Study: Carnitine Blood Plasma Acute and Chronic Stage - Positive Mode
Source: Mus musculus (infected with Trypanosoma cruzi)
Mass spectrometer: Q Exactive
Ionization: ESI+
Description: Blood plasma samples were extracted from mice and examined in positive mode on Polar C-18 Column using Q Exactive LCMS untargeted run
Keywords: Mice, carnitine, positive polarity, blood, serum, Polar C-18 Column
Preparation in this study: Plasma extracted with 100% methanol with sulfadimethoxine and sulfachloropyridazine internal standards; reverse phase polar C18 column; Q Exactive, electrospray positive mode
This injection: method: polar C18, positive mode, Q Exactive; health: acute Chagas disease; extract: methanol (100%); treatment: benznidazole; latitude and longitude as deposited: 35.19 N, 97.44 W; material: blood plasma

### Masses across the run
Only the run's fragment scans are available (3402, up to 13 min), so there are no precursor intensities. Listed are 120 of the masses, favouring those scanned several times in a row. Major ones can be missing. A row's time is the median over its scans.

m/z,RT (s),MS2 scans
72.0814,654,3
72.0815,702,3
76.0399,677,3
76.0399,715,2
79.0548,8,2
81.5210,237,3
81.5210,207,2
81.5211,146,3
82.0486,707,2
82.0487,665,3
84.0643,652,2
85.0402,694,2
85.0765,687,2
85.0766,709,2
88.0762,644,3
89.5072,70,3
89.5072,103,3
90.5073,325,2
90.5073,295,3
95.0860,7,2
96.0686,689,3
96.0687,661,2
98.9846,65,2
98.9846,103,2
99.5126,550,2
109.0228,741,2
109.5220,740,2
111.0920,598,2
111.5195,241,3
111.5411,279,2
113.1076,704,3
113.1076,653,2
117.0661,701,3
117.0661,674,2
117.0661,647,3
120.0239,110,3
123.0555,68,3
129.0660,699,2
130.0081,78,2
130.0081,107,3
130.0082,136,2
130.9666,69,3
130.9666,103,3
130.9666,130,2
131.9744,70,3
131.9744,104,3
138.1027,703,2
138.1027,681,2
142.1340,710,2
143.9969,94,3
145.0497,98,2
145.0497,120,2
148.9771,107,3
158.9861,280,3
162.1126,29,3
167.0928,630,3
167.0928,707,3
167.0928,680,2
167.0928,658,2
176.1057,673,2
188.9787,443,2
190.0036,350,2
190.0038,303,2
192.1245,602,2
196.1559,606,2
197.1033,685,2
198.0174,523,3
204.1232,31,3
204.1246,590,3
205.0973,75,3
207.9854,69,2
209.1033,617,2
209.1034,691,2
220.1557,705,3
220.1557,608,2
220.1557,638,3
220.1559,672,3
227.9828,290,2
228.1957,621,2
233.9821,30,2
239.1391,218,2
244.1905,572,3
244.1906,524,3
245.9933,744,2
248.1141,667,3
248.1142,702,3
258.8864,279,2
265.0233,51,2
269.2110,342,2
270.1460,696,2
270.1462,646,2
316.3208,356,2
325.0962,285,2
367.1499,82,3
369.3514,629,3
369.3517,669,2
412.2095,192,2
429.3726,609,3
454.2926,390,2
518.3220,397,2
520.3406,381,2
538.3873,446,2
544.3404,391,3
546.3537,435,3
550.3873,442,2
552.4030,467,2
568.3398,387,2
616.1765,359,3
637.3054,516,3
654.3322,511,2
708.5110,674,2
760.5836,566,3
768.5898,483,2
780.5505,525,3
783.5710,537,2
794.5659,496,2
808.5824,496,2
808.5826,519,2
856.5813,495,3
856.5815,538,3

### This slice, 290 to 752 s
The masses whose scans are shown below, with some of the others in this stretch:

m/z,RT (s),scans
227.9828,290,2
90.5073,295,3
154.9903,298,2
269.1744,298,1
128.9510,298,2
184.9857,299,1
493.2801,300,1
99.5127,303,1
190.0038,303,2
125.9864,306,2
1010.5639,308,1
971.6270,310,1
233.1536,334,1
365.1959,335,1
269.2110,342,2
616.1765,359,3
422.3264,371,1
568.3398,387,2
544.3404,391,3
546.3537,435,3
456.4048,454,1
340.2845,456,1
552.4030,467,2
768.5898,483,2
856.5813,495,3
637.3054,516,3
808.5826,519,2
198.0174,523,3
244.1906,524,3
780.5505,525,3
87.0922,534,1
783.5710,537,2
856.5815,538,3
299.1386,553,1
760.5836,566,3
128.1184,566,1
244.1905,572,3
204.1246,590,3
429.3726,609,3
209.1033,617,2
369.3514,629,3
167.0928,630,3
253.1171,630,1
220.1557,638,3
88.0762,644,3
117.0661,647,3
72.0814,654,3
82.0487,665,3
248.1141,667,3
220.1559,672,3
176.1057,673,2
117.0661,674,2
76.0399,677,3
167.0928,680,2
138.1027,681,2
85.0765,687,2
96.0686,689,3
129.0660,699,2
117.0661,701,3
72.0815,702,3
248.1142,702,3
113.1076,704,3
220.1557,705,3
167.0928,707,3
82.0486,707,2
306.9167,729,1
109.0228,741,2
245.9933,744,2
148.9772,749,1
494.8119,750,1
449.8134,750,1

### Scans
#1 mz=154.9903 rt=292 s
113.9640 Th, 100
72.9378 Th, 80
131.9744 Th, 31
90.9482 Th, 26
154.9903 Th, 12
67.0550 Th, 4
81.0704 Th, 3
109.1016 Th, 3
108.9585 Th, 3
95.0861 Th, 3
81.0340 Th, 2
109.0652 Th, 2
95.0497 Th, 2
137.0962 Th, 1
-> Likely inorganic or metal-containing ion. Estimated probability 0.80.

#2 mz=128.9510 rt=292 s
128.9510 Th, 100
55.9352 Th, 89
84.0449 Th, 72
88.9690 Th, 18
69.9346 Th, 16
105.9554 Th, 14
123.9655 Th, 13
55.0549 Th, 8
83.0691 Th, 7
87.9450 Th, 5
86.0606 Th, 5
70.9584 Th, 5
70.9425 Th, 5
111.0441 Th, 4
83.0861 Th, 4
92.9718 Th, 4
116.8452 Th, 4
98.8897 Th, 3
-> Likely inorganic or metal-containing ion. Estimated probability 0.80.

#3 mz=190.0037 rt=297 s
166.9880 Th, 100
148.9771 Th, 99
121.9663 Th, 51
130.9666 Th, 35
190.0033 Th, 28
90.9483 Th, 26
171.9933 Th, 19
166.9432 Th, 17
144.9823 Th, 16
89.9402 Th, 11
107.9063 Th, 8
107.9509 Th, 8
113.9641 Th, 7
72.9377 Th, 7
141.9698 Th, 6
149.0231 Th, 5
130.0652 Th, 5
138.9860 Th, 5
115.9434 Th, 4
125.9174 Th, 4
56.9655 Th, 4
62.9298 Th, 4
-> Likely inorganic or metal-containing ion. Estimated probability 0.80.

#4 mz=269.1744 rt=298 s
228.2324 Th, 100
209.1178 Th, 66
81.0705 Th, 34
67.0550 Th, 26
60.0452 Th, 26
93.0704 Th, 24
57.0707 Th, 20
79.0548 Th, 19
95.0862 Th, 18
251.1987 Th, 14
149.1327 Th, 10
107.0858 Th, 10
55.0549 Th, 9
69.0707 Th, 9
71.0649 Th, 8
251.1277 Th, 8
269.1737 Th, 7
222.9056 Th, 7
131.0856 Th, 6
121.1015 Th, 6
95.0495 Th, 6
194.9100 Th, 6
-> Best ion formula, uncertain: C15H25O4+. This spectrum alone may not be enough to confirm it. Estimated probability 0.71.

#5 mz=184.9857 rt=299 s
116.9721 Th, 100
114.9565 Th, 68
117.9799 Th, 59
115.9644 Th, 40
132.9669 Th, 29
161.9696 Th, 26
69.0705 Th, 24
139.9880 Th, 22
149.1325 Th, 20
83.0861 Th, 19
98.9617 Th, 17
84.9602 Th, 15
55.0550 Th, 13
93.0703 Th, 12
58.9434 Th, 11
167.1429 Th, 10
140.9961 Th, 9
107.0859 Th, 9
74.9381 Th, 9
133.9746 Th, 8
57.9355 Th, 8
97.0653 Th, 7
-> Likely inorganic or metal-containing ion. Estimated probability 0.80.

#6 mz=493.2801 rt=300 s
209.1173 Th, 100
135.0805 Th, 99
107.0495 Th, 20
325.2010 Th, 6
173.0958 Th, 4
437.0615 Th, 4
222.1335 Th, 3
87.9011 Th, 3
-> C27H41O8+; most likely C27H40O8 as [M+H]+. No structure assigned. Estimated probability 0.99.

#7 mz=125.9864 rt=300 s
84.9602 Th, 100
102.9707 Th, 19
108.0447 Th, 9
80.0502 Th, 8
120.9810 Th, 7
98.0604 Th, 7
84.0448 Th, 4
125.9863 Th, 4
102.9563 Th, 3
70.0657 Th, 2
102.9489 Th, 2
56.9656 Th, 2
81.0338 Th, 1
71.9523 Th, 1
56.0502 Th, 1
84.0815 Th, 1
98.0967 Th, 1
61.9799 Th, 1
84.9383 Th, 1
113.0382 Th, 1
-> Probably not a sample metabolite as such: calcium adduct ion, CaC3H4NO2+. Estimated probability 0.65.

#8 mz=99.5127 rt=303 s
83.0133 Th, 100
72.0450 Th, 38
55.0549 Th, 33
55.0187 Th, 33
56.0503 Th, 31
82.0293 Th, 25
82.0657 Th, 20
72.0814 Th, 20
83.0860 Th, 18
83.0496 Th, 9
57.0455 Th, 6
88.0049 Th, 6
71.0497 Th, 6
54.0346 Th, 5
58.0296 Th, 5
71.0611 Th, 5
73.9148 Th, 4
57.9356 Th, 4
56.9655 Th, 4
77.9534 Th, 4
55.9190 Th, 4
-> No confident formula. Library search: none.

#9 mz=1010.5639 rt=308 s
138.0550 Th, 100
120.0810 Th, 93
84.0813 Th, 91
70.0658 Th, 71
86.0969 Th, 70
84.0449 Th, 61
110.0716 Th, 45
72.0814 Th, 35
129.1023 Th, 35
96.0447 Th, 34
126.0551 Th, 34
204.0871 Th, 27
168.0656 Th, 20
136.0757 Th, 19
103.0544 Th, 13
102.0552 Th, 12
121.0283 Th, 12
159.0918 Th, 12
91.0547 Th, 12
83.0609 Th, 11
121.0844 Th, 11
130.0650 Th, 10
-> Small ions: 120.0810 C8H10N+, 86.0969 C5H12N+, 84.0813 C5H10N+, 84.0449 C4H6NO+, 70.0658 C4H8N+. Often a marker: 120.0810 (phenylalanine immonium), 86.0969 (leucine or isoleucine immonium), 84.0813 (lysine or pipecolate immonium); isomers are possible. No confident formula. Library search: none.

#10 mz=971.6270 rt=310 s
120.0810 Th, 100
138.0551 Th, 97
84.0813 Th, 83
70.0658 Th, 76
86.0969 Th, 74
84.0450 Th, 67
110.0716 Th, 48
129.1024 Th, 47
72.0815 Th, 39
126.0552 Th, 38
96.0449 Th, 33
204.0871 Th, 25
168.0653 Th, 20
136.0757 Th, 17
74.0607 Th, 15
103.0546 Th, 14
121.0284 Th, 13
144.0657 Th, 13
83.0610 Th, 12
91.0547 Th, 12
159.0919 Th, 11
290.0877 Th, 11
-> Small ions: 120.0810 C8H10N+, 86.0969 C5H12N+, 84.0813 C5H10N+, 84.0450 C4H6NO+, 70.0658 C4H8N+. Often a marker: 120.0810 (phenylalanine immonium), 86.0969 (leucine or isoleucine immonium), 84.0813 (lysine or pipecolate immonium); isomers are possible. No confident formula. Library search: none.

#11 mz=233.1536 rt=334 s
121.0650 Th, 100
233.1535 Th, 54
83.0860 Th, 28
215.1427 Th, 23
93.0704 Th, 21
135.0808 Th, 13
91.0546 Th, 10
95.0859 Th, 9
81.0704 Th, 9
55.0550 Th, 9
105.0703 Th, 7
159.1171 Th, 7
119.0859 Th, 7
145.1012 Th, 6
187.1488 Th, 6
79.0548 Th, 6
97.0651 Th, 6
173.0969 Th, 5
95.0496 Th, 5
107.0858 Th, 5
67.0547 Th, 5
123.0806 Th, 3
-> Ion formula C15H21O2+; adduct and structure open. Estimated probability 1.00.

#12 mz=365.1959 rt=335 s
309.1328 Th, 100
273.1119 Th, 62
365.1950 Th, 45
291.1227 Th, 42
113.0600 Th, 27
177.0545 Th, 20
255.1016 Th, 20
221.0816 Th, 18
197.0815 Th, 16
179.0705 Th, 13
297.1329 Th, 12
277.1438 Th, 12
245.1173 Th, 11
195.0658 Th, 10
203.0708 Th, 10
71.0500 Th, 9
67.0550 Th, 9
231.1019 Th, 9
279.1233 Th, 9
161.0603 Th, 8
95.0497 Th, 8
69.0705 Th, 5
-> C20H29O6+; most likely C20H28O6 as [M+H]+. No structure assigned. Estimated probability 0.85.

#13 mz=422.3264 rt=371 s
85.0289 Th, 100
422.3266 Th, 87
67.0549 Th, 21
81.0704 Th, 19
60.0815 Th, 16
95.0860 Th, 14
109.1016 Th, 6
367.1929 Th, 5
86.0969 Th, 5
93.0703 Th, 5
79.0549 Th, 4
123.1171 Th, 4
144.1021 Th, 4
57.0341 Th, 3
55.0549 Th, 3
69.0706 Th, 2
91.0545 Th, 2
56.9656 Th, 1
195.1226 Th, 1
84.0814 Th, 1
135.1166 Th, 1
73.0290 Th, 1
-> Ion formula C25H44NO4+; adduct and structure open. Estimated probability 1.00. Likely class: Fatty Acyls.

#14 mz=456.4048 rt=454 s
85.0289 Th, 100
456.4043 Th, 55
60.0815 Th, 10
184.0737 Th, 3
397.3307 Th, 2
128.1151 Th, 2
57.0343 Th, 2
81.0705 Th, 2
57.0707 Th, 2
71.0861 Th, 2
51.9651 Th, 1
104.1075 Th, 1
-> CAR 20:0, C27H53NO4, [M+H]+; acylcarnitine by its class-specific fragments.

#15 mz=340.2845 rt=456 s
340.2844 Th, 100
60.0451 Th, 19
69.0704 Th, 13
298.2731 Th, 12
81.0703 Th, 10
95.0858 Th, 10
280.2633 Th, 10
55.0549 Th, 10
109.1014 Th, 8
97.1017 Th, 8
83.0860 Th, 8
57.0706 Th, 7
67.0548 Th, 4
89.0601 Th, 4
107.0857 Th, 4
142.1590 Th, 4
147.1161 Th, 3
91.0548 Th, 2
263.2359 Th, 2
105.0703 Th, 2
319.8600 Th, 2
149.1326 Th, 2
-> Ion formula C20H38NO3+; adduct and structure open. Estimated probability 1.00.

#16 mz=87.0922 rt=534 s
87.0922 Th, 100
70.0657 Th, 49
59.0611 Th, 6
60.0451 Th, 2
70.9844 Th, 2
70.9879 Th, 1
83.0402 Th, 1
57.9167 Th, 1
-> C4H11N2+; most likely C4H10N2 as [M+H]+. No structure assigned. Estimated probability 0.96.
Structure candidates for C4H10N2 [M+H]+, most likely first: Piperazine, C1CNCCN1 (53%); pyrrolidin-3-amine, NC1CCNC1 (4%); something else (43%)

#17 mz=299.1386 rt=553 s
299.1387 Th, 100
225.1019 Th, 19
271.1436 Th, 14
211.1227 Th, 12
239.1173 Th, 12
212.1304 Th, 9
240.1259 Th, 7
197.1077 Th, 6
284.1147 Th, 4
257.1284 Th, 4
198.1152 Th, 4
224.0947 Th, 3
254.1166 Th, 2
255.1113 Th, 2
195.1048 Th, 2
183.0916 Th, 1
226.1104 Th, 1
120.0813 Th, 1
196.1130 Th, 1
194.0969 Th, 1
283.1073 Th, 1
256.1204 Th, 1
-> C17H19N2O3+; most likely C17H18N2O3 as [M+H]+. No structure assigned. Estimated probability 0.80.

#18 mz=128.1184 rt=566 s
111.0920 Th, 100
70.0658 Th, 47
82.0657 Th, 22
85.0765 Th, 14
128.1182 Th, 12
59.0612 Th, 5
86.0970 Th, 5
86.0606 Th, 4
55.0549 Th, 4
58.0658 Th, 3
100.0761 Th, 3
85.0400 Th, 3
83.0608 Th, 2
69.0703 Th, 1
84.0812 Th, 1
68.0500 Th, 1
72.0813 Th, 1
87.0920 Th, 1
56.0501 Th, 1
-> Level 3: related to the [M+H]+ ion of 2-(Piperazin-1-yl)ethanamine, NCCN1CCNCC1, with -H2 (-2.0157 Da). 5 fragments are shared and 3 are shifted. Likely C6H13N3, observed as [M+H]+. The link is tentative.

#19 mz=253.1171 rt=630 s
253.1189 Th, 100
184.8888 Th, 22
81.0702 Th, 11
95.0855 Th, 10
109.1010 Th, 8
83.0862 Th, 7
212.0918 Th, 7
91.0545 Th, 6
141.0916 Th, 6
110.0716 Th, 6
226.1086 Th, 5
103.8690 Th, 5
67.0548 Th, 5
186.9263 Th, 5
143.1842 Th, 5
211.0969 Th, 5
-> Small ions: 109.1010 C8H13+, 95.0855 C7H11+, 91.0545 C7H7+, 83.0862 C6H11+, 81.0702 C6H9+. Often a marker: 91.0545 (benzyl or tropylium); isomers are possible. No confident formula. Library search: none.

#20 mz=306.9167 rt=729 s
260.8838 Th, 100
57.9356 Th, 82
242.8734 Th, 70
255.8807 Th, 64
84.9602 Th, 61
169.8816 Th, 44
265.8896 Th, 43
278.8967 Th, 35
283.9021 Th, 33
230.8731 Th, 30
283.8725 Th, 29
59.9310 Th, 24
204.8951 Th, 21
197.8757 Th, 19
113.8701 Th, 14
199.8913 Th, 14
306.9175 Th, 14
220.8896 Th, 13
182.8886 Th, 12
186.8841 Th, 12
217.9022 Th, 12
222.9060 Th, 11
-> Likely inorganic or metal-containing ion. Estimated probability 0.65.

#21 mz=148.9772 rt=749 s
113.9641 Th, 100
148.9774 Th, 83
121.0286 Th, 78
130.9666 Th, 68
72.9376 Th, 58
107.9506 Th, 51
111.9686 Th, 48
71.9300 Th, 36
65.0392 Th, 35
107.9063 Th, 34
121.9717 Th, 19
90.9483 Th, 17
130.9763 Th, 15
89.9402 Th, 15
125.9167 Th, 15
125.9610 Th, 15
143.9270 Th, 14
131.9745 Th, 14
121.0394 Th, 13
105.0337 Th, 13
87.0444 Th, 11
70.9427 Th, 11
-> Likely inorganic or metal-containing ion. Estimated probability 0.80.

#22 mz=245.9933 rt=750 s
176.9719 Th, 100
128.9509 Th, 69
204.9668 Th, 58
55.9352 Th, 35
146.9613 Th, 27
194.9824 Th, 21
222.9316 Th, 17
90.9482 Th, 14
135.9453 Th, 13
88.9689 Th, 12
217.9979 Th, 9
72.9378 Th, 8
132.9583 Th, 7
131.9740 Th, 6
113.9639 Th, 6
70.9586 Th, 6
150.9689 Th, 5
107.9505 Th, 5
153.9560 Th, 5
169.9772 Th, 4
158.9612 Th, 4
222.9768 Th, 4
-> Likely inorganic or metal-containing ion. Estimated probability 0.80.

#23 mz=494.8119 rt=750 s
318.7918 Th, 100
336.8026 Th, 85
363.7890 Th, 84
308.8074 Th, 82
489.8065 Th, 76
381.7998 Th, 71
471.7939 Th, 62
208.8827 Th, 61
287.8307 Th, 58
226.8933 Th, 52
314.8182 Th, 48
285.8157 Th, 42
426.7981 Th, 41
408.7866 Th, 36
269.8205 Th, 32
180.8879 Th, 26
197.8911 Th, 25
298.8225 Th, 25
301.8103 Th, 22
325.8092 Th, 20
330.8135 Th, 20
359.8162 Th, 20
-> Likely inorganic or metal-containing ion. Estimated probability 0.80.

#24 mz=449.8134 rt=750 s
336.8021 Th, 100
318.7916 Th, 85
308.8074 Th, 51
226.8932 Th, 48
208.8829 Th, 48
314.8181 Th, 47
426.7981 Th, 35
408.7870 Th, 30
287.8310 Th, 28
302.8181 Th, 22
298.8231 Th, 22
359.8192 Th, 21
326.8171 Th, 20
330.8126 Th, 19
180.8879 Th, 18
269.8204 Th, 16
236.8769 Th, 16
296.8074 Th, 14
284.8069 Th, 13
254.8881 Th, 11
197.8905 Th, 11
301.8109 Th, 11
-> Likely inorganic or metal-containing ion. Estimated probability 0.80.

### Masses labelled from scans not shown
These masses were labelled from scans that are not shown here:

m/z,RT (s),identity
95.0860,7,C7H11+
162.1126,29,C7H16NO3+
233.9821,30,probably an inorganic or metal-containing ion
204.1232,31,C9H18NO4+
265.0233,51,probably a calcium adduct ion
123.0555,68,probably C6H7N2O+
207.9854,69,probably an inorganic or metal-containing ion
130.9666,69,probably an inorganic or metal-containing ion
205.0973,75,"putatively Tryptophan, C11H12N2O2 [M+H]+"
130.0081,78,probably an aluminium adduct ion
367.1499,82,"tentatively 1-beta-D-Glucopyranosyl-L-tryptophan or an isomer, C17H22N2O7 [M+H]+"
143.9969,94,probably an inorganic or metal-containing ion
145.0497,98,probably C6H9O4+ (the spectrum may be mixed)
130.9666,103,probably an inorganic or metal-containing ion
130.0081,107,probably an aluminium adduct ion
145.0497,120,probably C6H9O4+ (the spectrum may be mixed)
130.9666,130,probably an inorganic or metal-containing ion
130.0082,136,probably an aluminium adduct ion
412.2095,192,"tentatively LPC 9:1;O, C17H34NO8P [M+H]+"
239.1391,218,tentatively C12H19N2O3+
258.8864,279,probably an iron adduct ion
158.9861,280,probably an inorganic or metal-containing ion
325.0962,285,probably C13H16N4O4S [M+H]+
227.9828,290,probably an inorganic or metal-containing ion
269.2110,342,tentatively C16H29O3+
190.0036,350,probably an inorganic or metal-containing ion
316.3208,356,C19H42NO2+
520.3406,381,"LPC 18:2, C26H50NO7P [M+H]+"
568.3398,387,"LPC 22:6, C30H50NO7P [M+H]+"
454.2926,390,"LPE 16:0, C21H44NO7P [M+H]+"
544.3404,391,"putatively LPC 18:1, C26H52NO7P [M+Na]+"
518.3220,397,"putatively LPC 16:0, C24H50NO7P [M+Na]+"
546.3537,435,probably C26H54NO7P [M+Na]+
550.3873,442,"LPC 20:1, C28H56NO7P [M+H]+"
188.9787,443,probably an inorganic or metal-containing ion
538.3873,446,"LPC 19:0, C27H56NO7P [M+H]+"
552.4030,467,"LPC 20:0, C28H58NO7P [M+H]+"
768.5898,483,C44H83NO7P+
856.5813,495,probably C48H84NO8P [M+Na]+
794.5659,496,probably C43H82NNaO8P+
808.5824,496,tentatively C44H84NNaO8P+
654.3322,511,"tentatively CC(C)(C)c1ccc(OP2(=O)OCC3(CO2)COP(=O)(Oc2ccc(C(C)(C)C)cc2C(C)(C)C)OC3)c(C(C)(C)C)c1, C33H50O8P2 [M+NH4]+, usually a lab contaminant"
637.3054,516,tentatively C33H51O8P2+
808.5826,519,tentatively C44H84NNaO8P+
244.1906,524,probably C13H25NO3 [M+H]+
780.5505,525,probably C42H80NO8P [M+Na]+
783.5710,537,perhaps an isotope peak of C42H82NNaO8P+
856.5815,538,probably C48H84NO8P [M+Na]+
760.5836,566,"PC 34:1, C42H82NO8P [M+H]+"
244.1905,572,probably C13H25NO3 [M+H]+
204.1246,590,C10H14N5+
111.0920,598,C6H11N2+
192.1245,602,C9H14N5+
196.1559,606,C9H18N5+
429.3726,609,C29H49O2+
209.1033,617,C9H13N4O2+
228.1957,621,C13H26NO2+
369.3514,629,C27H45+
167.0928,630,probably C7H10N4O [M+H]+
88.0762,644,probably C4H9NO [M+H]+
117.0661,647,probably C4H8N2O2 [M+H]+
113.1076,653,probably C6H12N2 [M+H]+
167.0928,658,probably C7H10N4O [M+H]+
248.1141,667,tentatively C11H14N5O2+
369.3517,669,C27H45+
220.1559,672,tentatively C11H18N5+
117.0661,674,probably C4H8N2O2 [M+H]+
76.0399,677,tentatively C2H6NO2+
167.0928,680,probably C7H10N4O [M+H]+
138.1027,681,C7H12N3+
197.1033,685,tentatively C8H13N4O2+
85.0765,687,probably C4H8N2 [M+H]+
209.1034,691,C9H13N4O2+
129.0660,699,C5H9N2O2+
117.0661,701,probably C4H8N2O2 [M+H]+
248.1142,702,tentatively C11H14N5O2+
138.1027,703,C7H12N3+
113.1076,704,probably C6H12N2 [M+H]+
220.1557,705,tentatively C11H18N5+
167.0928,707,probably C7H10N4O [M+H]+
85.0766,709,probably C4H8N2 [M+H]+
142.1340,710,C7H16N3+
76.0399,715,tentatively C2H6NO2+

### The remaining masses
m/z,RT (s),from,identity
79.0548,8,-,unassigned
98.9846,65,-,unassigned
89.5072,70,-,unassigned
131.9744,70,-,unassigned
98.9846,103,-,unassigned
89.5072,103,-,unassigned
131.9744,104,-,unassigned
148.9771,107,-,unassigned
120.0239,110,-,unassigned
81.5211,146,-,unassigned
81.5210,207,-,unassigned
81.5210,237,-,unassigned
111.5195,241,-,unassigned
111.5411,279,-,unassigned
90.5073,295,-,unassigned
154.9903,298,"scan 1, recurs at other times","probably an inorganic or metal-containing ion (perhaps background, or a peak's tail)"
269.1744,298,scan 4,tentatively C15H25O4+
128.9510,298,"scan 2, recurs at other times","probably an inorganic or metal-containing ion (perhaps background, or a peak's tail)"
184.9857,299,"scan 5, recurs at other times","probably an inorganic or metal-containing ion (perhaps background, or a peak's tail)"
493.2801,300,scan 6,probably C27H40O8 [M+H]+
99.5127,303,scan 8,unassigned
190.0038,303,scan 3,probably an inorganic or metal-containing ion
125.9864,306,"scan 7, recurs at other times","probably a calcium adduct ion (perhaps background, or a peak's tail)"
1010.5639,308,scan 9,unassigned
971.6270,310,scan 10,unassigned
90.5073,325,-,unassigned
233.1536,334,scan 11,C15H21O2+
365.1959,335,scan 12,probably C20H28O6 [M+H]+
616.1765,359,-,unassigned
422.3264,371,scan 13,C25H44NO4+
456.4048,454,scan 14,"CAR 20:0, C27H53NO4 [M+H]+"
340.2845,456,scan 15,C20H38NO3+
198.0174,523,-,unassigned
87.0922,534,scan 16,probably C4H10N2 [M+H]+
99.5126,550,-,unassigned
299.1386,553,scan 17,probably C17H18N2O3 [M+H]+
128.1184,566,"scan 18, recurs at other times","probably C6H13N3 [M+H]+ (perhaps background, or a peak's tail)"
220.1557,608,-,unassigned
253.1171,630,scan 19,unassigned
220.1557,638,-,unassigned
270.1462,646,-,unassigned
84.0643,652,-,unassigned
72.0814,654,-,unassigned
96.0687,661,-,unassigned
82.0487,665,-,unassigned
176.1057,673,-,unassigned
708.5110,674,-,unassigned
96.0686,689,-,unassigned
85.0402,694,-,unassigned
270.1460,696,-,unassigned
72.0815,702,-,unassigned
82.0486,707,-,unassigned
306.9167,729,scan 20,probably an inorganic or metal-containing ion
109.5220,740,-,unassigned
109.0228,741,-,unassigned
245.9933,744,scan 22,probably an inorganic or metal-containing ion
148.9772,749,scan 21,probably an inorganic or metal-containing ion
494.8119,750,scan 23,probably an inorganic or metal-containing ion
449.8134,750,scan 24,probably an inorganic or metal-containing ion